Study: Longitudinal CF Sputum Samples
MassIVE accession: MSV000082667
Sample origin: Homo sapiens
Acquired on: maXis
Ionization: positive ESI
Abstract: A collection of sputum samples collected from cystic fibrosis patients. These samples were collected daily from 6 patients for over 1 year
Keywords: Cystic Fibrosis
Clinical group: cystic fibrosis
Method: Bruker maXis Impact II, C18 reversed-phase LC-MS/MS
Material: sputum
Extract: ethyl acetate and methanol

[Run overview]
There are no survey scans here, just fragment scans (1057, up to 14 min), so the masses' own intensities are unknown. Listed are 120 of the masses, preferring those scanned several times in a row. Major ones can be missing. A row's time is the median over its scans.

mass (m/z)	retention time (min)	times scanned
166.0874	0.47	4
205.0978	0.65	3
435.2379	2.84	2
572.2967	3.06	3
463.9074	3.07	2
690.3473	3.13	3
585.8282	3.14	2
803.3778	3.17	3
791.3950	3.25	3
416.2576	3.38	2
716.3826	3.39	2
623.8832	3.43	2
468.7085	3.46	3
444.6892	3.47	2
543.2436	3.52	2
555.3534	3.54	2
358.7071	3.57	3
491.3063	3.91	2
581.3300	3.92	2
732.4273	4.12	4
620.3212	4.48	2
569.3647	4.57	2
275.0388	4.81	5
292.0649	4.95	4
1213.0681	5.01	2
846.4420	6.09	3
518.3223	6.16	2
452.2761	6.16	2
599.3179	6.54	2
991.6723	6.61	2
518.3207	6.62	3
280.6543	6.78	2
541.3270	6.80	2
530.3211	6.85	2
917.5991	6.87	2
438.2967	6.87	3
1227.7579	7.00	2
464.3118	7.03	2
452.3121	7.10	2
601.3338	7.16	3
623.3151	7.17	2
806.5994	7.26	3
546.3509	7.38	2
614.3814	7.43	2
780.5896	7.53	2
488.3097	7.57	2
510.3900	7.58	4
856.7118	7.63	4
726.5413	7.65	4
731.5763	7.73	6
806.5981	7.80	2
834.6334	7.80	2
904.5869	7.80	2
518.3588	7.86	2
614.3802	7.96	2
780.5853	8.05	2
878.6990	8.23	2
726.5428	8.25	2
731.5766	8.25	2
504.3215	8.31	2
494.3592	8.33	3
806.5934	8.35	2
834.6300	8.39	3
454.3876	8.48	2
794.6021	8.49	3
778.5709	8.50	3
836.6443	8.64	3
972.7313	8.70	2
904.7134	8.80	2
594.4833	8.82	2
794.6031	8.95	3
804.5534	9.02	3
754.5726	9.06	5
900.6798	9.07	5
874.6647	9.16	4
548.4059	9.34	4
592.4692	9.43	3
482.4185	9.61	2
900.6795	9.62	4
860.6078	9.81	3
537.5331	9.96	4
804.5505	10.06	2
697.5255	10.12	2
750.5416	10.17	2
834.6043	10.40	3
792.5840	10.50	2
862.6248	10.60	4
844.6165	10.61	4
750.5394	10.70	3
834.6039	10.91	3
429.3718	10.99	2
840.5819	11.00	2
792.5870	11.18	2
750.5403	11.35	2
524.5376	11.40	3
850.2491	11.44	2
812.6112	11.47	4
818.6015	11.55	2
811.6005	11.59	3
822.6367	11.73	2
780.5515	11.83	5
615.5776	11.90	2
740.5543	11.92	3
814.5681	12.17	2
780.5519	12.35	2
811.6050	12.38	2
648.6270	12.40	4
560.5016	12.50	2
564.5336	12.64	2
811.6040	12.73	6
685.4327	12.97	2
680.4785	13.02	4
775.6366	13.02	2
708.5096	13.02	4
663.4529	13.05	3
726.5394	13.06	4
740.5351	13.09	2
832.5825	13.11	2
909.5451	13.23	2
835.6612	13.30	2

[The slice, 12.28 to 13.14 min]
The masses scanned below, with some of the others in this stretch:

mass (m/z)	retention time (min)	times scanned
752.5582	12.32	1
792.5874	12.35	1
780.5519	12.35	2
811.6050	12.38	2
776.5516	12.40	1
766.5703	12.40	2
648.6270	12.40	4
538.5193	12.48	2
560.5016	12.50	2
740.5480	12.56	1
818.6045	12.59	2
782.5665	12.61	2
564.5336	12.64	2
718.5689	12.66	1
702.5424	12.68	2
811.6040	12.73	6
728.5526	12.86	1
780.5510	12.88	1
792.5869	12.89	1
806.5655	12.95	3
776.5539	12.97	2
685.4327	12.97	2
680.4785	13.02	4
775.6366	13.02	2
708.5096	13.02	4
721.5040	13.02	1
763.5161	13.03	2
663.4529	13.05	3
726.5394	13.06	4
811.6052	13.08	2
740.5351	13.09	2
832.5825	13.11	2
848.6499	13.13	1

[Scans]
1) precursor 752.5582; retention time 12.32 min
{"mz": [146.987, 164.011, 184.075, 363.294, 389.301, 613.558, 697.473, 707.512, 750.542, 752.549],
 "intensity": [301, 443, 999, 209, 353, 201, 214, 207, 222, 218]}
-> Best ion formula, uncertain: C43H79NO7P+. Estimated probability 0.58.
Peaks: 752.549 = precursor | 613.558 = C41H73O3+ | 389.301 = C25H41O3+ | 164.011 = C4H7NO4P+

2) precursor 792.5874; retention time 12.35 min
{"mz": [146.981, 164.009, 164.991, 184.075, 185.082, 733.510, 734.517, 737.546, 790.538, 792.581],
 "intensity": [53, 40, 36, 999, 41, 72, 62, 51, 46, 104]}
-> Likely formula C46H82NO7P ([M+H]+, ion C46H83NO7P+). Estimated probability 0.96. Likely class: Glycerophospholipids.
Peaks: 792.581 = precursor | 737.546 = C43H78O7P+ | 733.510 = C43H74O7P+ | 164.009 = C4H7NO4P+

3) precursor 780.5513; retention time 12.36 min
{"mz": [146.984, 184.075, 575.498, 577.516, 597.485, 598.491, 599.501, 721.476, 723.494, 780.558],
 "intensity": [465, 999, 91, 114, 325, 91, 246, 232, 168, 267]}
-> Best ion formula, uncertain: C42H80NNaO8P+. Estimated probability 0.62.
Peaks: 780.558 = precursor | 723.494 = C39H73NaO8P+ | 721.476 = C39H71NaO8P+ | 146.984 = C4H4O4P+

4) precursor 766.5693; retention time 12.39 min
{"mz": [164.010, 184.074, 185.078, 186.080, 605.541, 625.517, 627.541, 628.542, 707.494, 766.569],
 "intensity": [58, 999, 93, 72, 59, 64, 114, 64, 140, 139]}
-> Best ion formula, uncertain: C44H81NO7P+. Estimated probability 0.83.
Peaks: 766.569 = precursor | 707.494 = C41H72O7P+ | 628.542 = C37H75NO4P+ | 164.010 = C4H7NO4P+

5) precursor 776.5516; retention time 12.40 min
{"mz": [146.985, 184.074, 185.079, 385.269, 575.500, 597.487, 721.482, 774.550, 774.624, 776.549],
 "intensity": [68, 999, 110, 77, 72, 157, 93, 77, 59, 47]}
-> Best ion formula, uncertain: C45H79NO7P+. Estimated probability 0.63.
Peaks: 776.549 = precursor | 575.500 = C37H67O4+ | 385.269 = C18H42O6P+ | 146.985 = C4H4O4P+

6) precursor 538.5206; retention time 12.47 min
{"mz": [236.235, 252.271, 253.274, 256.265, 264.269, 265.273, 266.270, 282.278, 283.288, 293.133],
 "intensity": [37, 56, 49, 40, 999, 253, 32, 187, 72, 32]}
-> Level 3: Cer 18:1;O2/16:0 | C34H67NO3 | [M+H]+.
Peaks: 282.278 = C18H36NO+ | 264.269 = C18H34N+

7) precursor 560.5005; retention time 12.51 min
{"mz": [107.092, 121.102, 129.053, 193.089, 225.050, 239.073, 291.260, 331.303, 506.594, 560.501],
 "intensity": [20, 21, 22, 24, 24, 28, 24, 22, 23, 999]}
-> Comes out with scan 6, and together they fit one molecule, C34H67NO3, as [M+H]+ there and [M+Na]+ here. So this ion is probably C34H67NNaO3+.

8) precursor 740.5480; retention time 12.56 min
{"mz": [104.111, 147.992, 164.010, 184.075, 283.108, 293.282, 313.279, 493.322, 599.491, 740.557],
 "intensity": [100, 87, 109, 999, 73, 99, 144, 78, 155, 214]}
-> Best ion formula, uncertain: C40H80NNaO7P+. This scan alone may not settle the call. Estimated probability 0.86.
Peaks: 740.557 = precursor | 493.322 = C23H51NaO7P+

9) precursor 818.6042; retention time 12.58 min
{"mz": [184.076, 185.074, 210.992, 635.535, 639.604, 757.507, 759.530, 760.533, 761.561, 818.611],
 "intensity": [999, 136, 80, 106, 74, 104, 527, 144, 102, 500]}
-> Likely formula C48H84NO7P ([M+H]+, ion C48H85NO7P+). Estimated probability 0.75.
Peaks: 818.611 = precursor | 759.530 = C45H76O7P+ | 639.604 = C44H79O2+

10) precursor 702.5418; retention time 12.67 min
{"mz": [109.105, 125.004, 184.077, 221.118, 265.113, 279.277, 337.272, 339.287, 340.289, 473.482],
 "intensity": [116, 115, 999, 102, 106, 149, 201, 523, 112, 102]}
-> Best ion formula, uncertain: C39H77NO7P+. Estimated probability 0.75. Likely class: Glycerophospholipids.
Peaks: 339.287 = C21H39O3+ | 337.272 = C21H37O3+ | 221.118 = C13H17O3+

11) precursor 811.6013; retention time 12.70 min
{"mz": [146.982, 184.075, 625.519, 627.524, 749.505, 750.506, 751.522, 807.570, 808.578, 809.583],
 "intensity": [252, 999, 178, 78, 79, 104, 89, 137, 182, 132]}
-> Tentatively the lipid PC 38:4 (C46H84NO8P, [M+H]+). The selected precursor is its M+1 isotope peak. Estimated probability 0.67.

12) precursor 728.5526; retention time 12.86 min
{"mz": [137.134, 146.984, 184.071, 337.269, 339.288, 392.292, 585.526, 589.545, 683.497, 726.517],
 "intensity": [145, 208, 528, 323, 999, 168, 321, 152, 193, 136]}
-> The ion is C41H79NO7P+. Estimated probability 0.96. Likely class: Glycerophospholipids. This scan alone may not settle the call.
Peaks: 683.497 = C39H72O7P+ | 585.526 = C39H69O3+ | 339.288 = C21H39O3+ | 146.984 = C4H4O4P+ | 137.134 = C10H17+

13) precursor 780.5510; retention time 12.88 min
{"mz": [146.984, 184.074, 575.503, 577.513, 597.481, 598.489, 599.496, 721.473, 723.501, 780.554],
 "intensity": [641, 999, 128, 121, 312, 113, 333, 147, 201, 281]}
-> Best ion formula, uncertain: C42H80NNaO8P+. Estimated probability 0.62. Likely class: Glycerophospholipids.
Peaks: 780.554 = precursor | 721.473 = C39H71NaO8P+ | 598.489 = C33H70NNaO4P+ | 146.984 = C4H4O4P+

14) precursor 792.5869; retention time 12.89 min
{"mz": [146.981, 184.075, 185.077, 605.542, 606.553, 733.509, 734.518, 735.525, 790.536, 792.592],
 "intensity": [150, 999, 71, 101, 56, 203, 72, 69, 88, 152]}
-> Tentatively the lipid PC O-38:6 (C46H82NO7P, [M+H]+). Estimated probability 0.56.
Peaks: 792.592 = precursor | 735.525 = C43H76O7P+ | 733.509 = C43H74O7P+ | 606.553 = C35H77NO4P+

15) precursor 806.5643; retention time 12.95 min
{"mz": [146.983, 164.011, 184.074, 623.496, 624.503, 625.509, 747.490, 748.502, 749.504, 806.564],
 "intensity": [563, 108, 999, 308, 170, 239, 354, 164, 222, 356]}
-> Likely formula C46H80NO8P ([M+H]+, ion C46H81NO8P+). Estimated probability 0.90.
Peaks: 806.564 = precursor | 749.504 = C43H74O8P+ | 747.490 = C43H72O8P+ | 164.011 = C4H7NO4P+ | 146.983 = C4H4O4P+

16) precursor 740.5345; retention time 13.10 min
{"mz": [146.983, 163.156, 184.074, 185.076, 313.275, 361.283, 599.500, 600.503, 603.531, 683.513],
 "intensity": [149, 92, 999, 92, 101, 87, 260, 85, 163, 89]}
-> Small ions: 163.156 C6H19N4O+.

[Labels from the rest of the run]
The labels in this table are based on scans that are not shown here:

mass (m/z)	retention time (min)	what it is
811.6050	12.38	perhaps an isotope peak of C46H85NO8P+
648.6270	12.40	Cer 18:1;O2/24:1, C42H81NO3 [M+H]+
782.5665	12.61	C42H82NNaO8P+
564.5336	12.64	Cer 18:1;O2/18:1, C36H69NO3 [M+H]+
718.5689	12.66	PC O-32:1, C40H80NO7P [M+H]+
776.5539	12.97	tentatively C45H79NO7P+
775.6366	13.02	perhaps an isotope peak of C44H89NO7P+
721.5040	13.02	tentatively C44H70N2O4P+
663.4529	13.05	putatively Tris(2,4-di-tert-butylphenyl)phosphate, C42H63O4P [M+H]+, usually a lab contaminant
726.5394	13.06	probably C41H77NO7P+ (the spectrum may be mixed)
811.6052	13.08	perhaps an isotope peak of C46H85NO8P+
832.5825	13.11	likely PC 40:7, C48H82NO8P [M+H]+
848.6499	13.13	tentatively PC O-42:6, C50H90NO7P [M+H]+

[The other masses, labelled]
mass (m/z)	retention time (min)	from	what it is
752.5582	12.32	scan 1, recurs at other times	tentatively C43H79NO7P+ (perhaps background, or a peak's tail)
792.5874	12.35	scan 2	probably C46H82NO7P [M+H]+
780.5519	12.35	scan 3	tentatively C42H80NNaO8P+
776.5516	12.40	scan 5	tentatively C45H79NO7P+
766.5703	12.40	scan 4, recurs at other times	tentatively C44H81NO7P+ (perhaps background, or a peak's tail)
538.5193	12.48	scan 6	Cer 18:1;O2/16:0, C34H67NO3 [M+H]+
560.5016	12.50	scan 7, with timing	probably [M+Na]+ of the molecule that gives 538.5193 (Cer 18:1;O2/16:0)
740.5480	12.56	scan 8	tentatively C40H80NNaO7P+
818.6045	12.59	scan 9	probably C48H84NO7P [M+H]+
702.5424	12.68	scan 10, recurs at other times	tentatively C39H77NO7P+ (perhaps background, or a peak's tail)
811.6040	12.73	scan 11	perhaps an isotope peak of C46H85NO8P+
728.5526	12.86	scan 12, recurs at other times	probably C41H79NO7P+ (perhaps background, or a peak's tail)
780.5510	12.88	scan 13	tentatively C42H80NNaO8P+
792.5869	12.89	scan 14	tentatively PC O-38:6, C46H82NO7P [M+H]+
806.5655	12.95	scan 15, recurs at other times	probably C46H80NO8P [M+H]+ (perhaps background, or a peak's tail)
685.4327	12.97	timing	probably [M+Na]+ of the molecule that gives 663.4529 (putatively Tris(2,4-di-tert-butylphenyl)phosphate), usually a lab contaminant
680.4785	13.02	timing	probably [M+NH4]+ of the molecule that gives 663.4529 (putatively Tris(2,4-di-tert-butylphenyl)phosphate), usually a lab contaminant
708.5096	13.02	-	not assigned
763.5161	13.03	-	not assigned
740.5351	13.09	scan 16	not assigned

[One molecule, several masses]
- At 12.48 min, 2 masses probably come from one molecule, Cer 18:1;O2/16:0 (C34H67NO3): 538.5193 [M+H]+ and 560.5016 [M+Na]+.
- At 13.05 min, 3 masses probably come from one molecule, putatively Tris(2,4-di-tert-butylphenyl)phosphate (C42H63O4P), usually a lab contaminant: 663.4529 [M+H]+, 685.4327 [M+Na]+ and 680.4785 [M+NH4]+.